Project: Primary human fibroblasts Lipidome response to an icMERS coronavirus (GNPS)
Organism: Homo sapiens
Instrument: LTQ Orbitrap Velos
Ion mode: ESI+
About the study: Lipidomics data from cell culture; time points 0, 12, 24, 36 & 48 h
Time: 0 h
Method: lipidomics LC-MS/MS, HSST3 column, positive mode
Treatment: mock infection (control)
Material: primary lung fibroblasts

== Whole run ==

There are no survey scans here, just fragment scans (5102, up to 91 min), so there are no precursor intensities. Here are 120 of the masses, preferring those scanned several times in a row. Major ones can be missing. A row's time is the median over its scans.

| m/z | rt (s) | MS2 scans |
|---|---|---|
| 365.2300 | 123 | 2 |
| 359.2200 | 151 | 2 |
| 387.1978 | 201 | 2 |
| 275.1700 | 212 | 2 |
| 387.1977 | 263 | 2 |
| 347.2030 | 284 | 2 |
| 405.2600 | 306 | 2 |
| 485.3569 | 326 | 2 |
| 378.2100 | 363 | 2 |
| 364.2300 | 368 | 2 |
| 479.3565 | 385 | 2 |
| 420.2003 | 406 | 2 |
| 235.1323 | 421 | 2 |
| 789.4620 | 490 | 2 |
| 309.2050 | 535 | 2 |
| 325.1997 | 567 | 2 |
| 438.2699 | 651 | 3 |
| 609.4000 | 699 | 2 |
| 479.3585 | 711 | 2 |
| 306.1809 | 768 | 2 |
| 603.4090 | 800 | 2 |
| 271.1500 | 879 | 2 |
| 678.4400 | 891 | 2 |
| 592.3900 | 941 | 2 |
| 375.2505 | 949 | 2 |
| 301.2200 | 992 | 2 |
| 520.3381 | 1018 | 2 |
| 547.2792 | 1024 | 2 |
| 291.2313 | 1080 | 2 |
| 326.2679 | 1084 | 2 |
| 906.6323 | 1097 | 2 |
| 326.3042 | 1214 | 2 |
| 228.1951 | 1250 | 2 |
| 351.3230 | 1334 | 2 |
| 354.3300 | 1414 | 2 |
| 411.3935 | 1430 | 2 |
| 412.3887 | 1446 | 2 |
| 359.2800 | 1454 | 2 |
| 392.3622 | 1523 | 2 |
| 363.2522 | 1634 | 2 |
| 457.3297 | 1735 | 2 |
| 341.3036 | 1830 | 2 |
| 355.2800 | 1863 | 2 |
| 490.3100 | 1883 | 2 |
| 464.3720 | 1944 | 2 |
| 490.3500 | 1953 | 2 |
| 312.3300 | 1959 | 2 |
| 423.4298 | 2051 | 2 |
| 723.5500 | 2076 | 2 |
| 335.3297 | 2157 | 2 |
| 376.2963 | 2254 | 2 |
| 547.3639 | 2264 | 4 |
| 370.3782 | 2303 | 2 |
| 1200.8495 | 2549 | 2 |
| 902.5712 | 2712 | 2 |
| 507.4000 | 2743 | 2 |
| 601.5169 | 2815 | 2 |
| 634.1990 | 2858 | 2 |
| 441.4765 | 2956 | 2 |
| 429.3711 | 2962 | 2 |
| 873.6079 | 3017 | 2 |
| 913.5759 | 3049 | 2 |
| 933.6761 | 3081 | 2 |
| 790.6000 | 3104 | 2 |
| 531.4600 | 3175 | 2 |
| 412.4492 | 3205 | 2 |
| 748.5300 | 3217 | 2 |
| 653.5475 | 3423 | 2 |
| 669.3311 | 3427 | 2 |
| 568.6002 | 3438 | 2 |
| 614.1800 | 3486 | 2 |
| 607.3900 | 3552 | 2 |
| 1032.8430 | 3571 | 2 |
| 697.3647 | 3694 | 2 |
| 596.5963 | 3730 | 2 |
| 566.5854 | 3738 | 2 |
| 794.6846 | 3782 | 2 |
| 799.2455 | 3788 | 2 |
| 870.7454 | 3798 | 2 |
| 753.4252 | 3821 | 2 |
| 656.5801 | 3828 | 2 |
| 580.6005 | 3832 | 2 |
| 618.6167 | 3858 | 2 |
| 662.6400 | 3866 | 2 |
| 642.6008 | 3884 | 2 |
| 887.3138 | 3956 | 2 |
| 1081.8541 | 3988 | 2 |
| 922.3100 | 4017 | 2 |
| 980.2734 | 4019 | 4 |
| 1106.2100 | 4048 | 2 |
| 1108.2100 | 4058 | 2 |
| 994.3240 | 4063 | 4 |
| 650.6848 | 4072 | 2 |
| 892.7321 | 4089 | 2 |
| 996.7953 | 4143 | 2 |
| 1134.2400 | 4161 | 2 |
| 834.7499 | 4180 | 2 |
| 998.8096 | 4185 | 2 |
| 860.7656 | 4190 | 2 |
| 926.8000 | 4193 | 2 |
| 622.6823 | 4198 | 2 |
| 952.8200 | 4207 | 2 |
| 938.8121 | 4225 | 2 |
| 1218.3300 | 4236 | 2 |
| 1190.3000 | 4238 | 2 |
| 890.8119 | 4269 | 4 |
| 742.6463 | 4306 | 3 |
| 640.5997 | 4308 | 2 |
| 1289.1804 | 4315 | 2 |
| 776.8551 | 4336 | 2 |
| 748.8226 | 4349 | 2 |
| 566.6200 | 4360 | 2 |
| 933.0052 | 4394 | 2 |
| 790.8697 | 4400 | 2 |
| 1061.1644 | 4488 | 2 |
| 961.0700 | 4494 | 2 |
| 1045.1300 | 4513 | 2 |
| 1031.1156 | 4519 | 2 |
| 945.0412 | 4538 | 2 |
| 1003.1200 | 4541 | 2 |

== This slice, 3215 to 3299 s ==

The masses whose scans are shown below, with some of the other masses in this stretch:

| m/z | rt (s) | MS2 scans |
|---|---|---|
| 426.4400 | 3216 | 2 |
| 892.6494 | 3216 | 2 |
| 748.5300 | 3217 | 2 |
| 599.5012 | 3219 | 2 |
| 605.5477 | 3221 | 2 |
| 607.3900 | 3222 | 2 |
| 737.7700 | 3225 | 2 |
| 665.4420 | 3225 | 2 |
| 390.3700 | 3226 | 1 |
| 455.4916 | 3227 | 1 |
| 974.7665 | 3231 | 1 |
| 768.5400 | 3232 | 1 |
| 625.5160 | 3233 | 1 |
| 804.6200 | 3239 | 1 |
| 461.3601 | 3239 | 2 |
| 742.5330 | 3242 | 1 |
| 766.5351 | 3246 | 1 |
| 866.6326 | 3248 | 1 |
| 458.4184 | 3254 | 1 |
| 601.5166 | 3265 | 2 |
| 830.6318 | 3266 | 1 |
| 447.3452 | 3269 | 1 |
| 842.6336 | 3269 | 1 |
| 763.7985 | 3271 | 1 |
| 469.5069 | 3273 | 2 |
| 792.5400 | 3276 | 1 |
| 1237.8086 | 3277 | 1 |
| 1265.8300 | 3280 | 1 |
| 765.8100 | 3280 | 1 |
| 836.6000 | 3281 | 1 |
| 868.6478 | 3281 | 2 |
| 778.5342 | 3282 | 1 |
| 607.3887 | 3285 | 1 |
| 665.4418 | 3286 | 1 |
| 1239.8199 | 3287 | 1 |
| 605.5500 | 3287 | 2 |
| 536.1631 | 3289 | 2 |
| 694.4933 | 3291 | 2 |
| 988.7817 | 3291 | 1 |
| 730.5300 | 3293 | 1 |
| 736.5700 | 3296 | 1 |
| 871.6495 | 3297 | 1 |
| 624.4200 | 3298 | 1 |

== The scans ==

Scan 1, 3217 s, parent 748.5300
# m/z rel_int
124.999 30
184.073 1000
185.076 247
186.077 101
Ion formula probably C43H75NO7P+.
Peak assignments:
- 184.073 C5H15NO4P+

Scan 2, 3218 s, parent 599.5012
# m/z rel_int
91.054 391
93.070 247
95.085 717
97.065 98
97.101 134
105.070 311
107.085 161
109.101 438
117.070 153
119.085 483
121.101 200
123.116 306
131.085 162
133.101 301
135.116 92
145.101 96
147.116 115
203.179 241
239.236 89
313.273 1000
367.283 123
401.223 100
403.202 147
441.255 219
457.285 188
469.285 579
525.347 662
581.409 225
Ion formula probably C39H67O4+.
Peak assignments:
- 367.283 C22H39O4+
- 313.273 C19H37O3+
- 239.236 C16H31O+
- 203.179 C15H23+
- 147.116 C11H15+
- 145.101 C11H13+
- 135.116 C10H15+
- 133.101 C10H13+
- 131.085 C10H11+
- 123.116 C9H15+
- 121.101 C9H13+
- 119.085 C9H11+
- 117.070 C9H9+
- 109.101 C8H13+
- 107.085 C8H11+
- 105.070 C8H9+
- 97.101 C7H13+
- 97.065 C6H9O+
- 95.085 C7H11+
- 93.070 C7H9+
- 91.054 C7H7+

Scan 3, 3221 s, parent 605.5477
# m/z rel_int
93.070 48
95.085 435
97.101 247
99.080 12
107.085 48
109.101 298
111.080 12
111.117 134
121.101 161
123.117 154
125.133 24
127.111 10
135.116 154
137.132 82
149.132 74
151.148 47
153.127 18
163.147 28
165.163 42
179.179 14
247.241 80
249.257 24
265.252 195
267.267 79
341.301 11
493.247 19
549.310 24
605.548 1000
Ion formula C39H73O4+; adduct and structure open.
Peak assignments:
- 605.548 C39H73O4+ precursor
- 267.267 C18H35O+
- 265.252 C18H33O+
- 249.257 C18H33+
- 247.241 C18H31+
- 165.163 C12H21+
- 163.147 C12H19+
- 153.127 C10H17O+
- 151.148 C11H19+
- 149.132 C11H17+
- 137.132 C10H17+
- 135.116 C10H15+
- 125.133 C9H17+
- 123.117 C9H15+
- 121.101 C9H13+
- 111.117 C8H15+
- 109.101 C8H13+
- 107.085 C8H11+
- 97.101 C7H13+
- 95.085 C7H11+
- 93.070 C7H9+

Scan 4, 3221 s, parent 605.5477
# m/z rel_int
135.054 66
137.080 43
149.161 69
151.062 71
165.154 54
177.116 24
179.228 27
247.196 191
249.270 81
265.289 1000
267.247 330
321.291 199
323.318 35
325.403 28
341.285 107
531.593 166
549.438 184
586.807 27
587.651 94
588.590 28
Ion formula probably C39H73O4+.

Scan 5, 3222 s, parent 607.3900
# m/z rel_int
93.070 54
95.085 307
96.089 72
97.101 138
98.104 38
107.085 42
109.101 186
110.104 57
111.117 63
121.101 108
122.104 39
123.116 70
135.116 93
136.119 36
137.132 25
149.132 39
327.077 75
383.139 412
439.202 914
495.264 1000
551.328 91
Likely formula C38H55O4P ([M+H]+, ion C38H56O4P+).
Structure candidates for C38H55O4P [M+H]+, most likely first:
- CC(C)(C)c1ccc(OP(=O)(Oc2ccc(C(C)(C)C)cc2C(C)(C)C)Oc2ccc(C(C)(C)C)cc2C(C)(C)C)cc1 (in silico), p=0.15
- (2-tert-butylphenyl) bis(2,4-ditert-butylphenyl) phosphate, CC(C)(C)c1ccc(OP(=O)(Oc2ccccc2C(C)(C)C)Oc2ccc(C(C)(C)C)cc2C(C)(C)C)c(C(C)(C)C)c1, p=0.04
- not listed, p=0.81
Peak assignments:
- 551.328 C34H48O4P+
- 495.264 C30H40O4P+
- 439.202 C26H32O4P+
- 383.139 C22H24O4P+
- 327.077 C18H16O4P+
- 135.116 C10H15+
- 123.116 C9H15+
- 121.101 C9H13+
- 111.117 C8H15+
- 109.101 C8H13+
- 107.085 C8H11+
- 97.101 C7H13+
- 95.085 C7H11+
- 93.070 C7H9+

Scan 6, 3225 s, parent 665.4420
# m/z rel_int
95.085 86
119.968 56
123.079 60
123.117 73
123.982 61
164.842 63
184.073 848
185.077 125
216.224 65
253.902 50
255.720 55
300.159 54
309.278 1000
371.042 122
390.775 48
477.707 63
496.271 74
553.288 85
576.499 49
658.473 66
By mass alone: 123.117 C9H15+, 95.085 C7H11+. No confident formula. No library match.

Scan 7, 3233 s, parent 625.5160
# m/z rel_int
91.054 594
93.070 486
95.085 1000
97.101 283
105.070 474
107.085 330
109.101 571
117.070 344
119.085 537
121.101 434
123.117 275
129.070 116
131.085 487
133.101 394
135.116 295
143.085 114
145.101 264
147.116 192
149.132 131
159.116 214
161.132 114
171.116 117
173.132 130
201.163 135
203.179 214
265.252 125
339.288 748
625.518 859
Likely formula C41H70O5 ([M+H-H2O]+, ion C41H69O4+).
Peak assignments:
- 625.518 C41H69O4+ precursor
- 339.288 C21H39O3+
- 265.252 C18H33O+
- 203.179 C15H23+
- 201.163 C15H21+
- 173.132 C13H17+
- 171.116 C13H15+
- 161.132 C12H17+
- 159.116 C12H15+
- 149.132 C11H17+
- 147.116 C11H15+
- 145.101 C11H13+
- 143.085 C11H11+
- 135.116 C10H15+
- 133.101 C10H13+
- 131.085 C10H11+
- 129.070 C10H9+
- 123.117 C9H15+
- 121.101 C9H13+
- 119.085 C9H11+
- 117.070 C9H9+
- 109.101 C8H13+
- 107.085 C8H11+
- 105.070 C8H9+
- 97.101 C7H13+
- 95.085 C7H11+
- 93.070 C7H9+
- 91.054 C7H7+

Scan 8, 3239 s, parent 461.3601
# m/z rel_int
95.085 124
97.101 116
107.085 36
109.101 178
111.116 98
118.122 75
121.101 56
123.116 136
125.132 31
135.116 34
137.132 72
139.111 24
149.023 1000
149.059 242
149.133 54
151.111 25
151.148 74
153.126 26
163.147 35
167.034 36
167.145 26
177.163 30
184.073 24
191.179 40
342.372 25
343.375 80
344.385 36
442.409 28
Likely formula C29H48O4 ([M+H]+, ion C29H49O4+).
Structure candidates for C29H48O4 [M+H]+, most likely first:
- 1-O-decyl 2-O-undecyl benzene-1,2-dicarboxylate, CCCCCCCCCCCOC(=O)c1ccccc1C(=O)OCCCCCCCCCC, p=0.19
- 2-henicosoxycarbonylbenzoic acid, CCCCCCCCCCCCCCCCCCCCCOC(=O)c1ccccc1C(=O)O, p=0.07
- 1-O-decyl 2-O-(9-methyldecyl) benzene-1,2-dicarboxylate, CCCCCCCCCCOC(=O)c1ccccc1C(=O)OCCCCCCCCC(C)C, p=0.03
- not listed, p=0.71
Peak assignments:
- 151.148 C11H19+
- 149.133 C11H17+
- 149.059 C9H9O2+
- 149.023 C8H5O3+
- 137.132 C10H17+
- 123.116 C9H15+
- 121.101 C9H13+
- 111.116 C8H15+
- 109.101 C8H13+
- 97.101 C7H13+
- 95.085 C7H11+

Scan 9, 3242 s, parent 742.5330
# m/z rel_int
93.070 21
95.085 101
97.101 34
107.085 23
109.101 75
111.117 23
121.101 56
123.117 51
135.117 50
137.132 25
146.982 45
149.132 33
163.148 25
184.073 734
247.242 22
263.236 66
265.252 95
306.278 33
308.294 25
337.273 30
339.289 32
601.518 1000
Ion formula C41H77NO8P+; adduct and structure open. Class: Glycerophospholipids.
Peak assignments:
- 601.518 C39H69O4+
- 265.252 C18H33O+
- 263.236 C18H31O+
- 184.073 C5H15NO4P+
- 135.117 C10H15+
- 123.117 C9H15+
- 121.101 C9H13+
- 109.101 C8H13+
- 95.085 C7H11+

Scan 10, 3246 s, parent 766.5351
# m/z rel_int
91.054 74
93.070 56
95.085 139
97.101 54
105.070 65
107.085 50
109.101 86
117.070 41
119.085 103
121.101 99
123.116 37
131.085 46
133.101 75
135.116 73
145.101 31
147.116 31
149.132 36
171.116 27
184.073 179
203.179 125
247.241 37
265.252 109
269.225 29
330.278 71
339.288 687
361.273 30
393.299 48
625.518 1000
Ion formula C43H77NO8P+; adduct and structure open.
Peak assignments:
- 625.518 C41H69O4+
- 393.299 C24H41O4+
- 339.288 C21H39O3+
- 330.278 C22H36NO+
- 265.252 C18H33O+
- 203.179 C15H23+
- 184.073 C5H15NO4P+
- 135.116 C10H15+
- 133.101 C10H13+
- 131.085 C10H11+
- 121.101 C9H13+
- 119.085 C9H11+
- 117.070 C9H9+
- 109.101 C8H13+
- 107.085 C8H11+
- 105.070 C8H9+
- 97.101 C7H13+
- 95.085 C7H11+
- 93.070 C7H9+
- 91.054 C7H7+

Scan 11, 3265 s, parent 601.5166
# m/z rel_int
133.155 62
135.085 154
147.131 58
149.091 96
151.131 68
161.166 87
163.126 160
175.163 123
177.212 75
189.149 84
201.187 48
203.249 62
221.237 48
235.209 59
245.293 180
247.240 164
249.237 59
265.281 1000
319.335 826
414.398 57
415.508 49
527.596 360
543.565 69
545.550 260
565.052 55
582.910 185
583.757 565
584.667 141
Ion formula probably C39H69O4+. This scan alone may not settle the call.

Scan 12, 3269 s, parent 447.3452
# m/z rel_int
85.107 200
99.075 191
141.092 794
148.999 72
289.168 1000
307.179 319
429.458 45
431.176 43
Ion formula probably C28H47O4+. This scan alone may not settle the call. Some main peaks are unassigned, so the spectrum may be mixed.

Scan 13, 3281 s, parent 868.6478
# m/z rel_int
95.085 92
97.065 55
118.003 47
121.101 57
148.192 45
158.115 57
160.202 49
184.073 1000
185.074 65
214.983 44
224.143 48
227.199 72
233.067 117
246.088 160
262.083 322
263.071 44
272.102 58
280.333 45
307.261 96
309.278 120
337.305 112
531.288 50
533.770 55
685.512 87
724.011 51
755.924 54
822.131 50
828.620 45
By mass alone: 121.101 C9H13+, 97.065 C6H9O+, 95.085 C7H11+. No confident formula. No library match.

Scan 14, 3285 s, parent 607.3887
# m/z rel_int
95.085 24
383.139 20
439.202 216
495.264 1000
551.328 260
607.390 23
Likely formula C38H55O4P ([M+H]+, ion C38H56O4P+).
Structure candidates for C38H55O4P [M+H]+, most likely first:
- CC(C)(C)c1ccc(OP(=O)(Oc2ccc(C(C)(C)C)cc2C(C)(C)C)Oc2ccc(C(C)(C)C)cc2C(C)(C)C)cc1 (in silico), p=0.16
- (2-tert-butylphenyl) bis(2,4-ditert-butylphenyl) phosphate, CC(C)(C)c1ccc(OP(=O)(Oc2ccccc2C(C)(C)C)Oc2ccc(C(C)(C)C)cc2C(C)(C)C)c(C(C)(C)C)c1, p=0.04
- not listed, p=0.80
Peak assignments:
- 607.390 C38H56O4P+ precursor
- 551.328 C34H48O4P+
- 495.264 C30H40O4P+
- 439.202 C26H32O4P+

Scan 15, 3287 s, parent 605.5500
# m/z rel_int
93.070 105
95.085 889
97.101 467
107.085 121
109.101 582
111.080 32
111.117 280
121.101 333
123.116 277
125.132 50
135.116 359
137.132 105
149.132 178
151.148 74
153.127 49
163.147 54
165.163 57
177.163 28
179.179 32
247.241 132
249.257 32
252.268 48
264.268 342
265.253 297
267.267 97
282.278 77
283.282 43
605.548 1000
Likely formula C39H74O5 ([M+H-H2O]+, ion C39H73O4+). Class: Glycerolipids.
Peak assignments:
- 605.548 C39H73O4+ precursor
- 267.267 C18H35O+
- 265.253 C18H33O+
- 247.241 C18H31+
- 165.163 C12H21+
- 163.147 C12H19+
- 153.127 C10H17O+
- 151.148 C11H19+
- 149.132 C11H17+
- 137.132 C10H17+
- 135.116 C10H15+
- 125.132 C9H17+
- 123.116 C9H15+
- 121.101 C9H13+
- 111.117 C8H15+
- 109.101 C8H13+
- 107.085 C8H11+
- 97.101 C7H13+
- 95.085 C7H11+
- 93.070 C7H9+

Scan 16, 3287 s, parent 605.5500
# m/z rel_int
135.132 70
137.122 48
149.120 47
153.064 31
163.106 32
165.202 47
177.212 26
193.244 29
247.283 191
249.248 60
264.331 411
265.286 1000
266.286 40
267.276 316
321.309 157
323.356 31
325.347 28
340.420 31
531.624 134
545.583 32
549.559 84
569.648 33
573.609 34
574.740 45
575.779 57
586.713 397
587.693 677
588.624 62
Ion formula C39H73O4+; adduct and structure open. This scan alone may not settle the call. Some main peaks are unassigned, so the spectrum may be mixed.

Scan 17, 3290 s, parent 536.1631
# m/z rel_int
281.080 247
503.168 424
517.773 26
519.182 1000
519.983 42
Reads as siloxane background ion. This scan alone may not settle the call.

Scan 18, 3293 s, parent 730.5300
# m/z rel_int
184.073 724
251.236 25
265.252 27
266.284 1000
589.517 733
Ion formula C40H77NO8P+; adduct and structure open.
Peak assignments:
- 589.517 C38H69O4+
- 266.284 C18H36N+
- 184.073 C5H15NO4P+

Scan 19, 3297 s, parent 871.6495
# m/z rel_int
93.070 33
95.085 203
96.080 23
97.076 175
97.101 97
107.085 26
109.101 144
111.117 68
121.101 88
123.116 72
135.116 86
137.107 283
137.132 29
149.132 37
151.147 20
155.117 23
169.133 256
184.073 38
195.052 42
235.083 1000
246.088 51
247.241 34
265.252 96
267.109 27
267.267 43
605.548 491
By mass alone: 137.107 C8H13N2+, 135.116 C10H15+, 123.116 C9H15+, 121.101 C9H13+, 111.117 C8H15+, 109.101 C8H13+, 97.101 C7H13+, 97.076 C5H9N2+, 95.085 C7H11+. No confident formula. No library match.

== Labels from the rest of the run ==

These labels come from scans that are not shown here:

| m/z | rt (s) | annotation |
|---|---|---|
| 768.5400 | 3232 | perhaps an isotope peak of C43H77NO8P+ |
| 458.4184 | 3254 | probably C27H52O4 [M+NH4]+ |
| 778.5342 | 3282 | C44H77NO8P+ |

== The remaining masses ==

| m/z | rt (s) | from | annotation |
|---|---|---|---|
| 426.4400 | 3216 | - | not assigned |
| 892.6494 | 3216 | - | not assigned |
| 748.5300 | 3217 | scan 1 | tentatively C43H75NO7P+ |
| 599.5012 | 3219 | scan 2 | tentatively C39H67O4+ |
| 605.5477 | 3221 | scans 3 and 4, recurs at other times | C39H73O4+ (perhaps background, or a peak's tail) |
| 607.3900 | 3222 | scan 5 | probably C38H55O4P [M+H]+ |
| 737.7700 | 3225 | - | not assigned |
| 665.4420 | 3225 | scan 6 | not assigned |
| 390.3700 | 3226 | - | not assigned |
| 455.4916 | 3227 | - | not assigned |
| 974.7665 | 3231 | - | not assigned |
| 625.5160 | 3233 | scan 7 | probably C41H70O5 [M+H-H2O]+ |
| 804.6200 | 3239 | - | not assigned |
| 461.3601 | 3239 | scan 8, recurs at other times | probably C29H48O4 [M+H]+ (perhaps background, or a peak's tail) |
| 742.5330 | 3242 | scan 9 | C41H77NO8P+ |
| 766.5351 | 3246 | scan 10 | C43H77NO8P+ |
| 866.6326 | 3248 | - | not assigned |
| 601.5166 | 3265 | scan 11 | tentatively C39H69O4+ |
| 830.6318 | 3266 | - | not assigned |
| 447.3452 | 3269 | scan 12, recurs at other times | tentatively C28H47O4+ (the spectrum may be mixed) (perhaps background, or a peak's tail) |
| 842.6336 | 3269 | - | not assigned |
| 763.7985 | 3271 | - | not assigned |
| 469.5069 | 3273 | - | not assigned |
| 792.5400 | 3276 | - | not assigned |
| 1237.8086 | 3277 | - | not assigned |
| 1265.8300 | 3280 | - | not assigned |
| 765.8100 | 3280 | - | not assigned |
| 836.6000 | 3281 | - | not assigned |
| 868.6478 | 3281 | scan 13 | not assigned |
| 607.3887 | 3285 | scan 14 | probably C38H55O4P [M+H]+ |
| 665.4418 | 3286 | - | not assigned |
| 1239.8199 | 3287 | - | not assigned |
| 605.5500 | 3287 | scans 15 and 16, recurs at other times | probably C39H74O5 [M+H-H2O]+ (perhaps background, or a peak's tail) |
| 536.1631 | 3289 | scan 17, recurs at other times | probably a siloxane background ion (perhaps background, or a peak's tail) |
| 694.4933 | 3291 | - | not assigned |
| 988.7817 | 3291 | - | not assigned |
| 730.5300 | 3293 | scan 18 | C40H77NO8P+ |
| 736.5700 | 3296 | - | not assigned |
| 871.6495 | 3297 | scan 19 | not assigned |
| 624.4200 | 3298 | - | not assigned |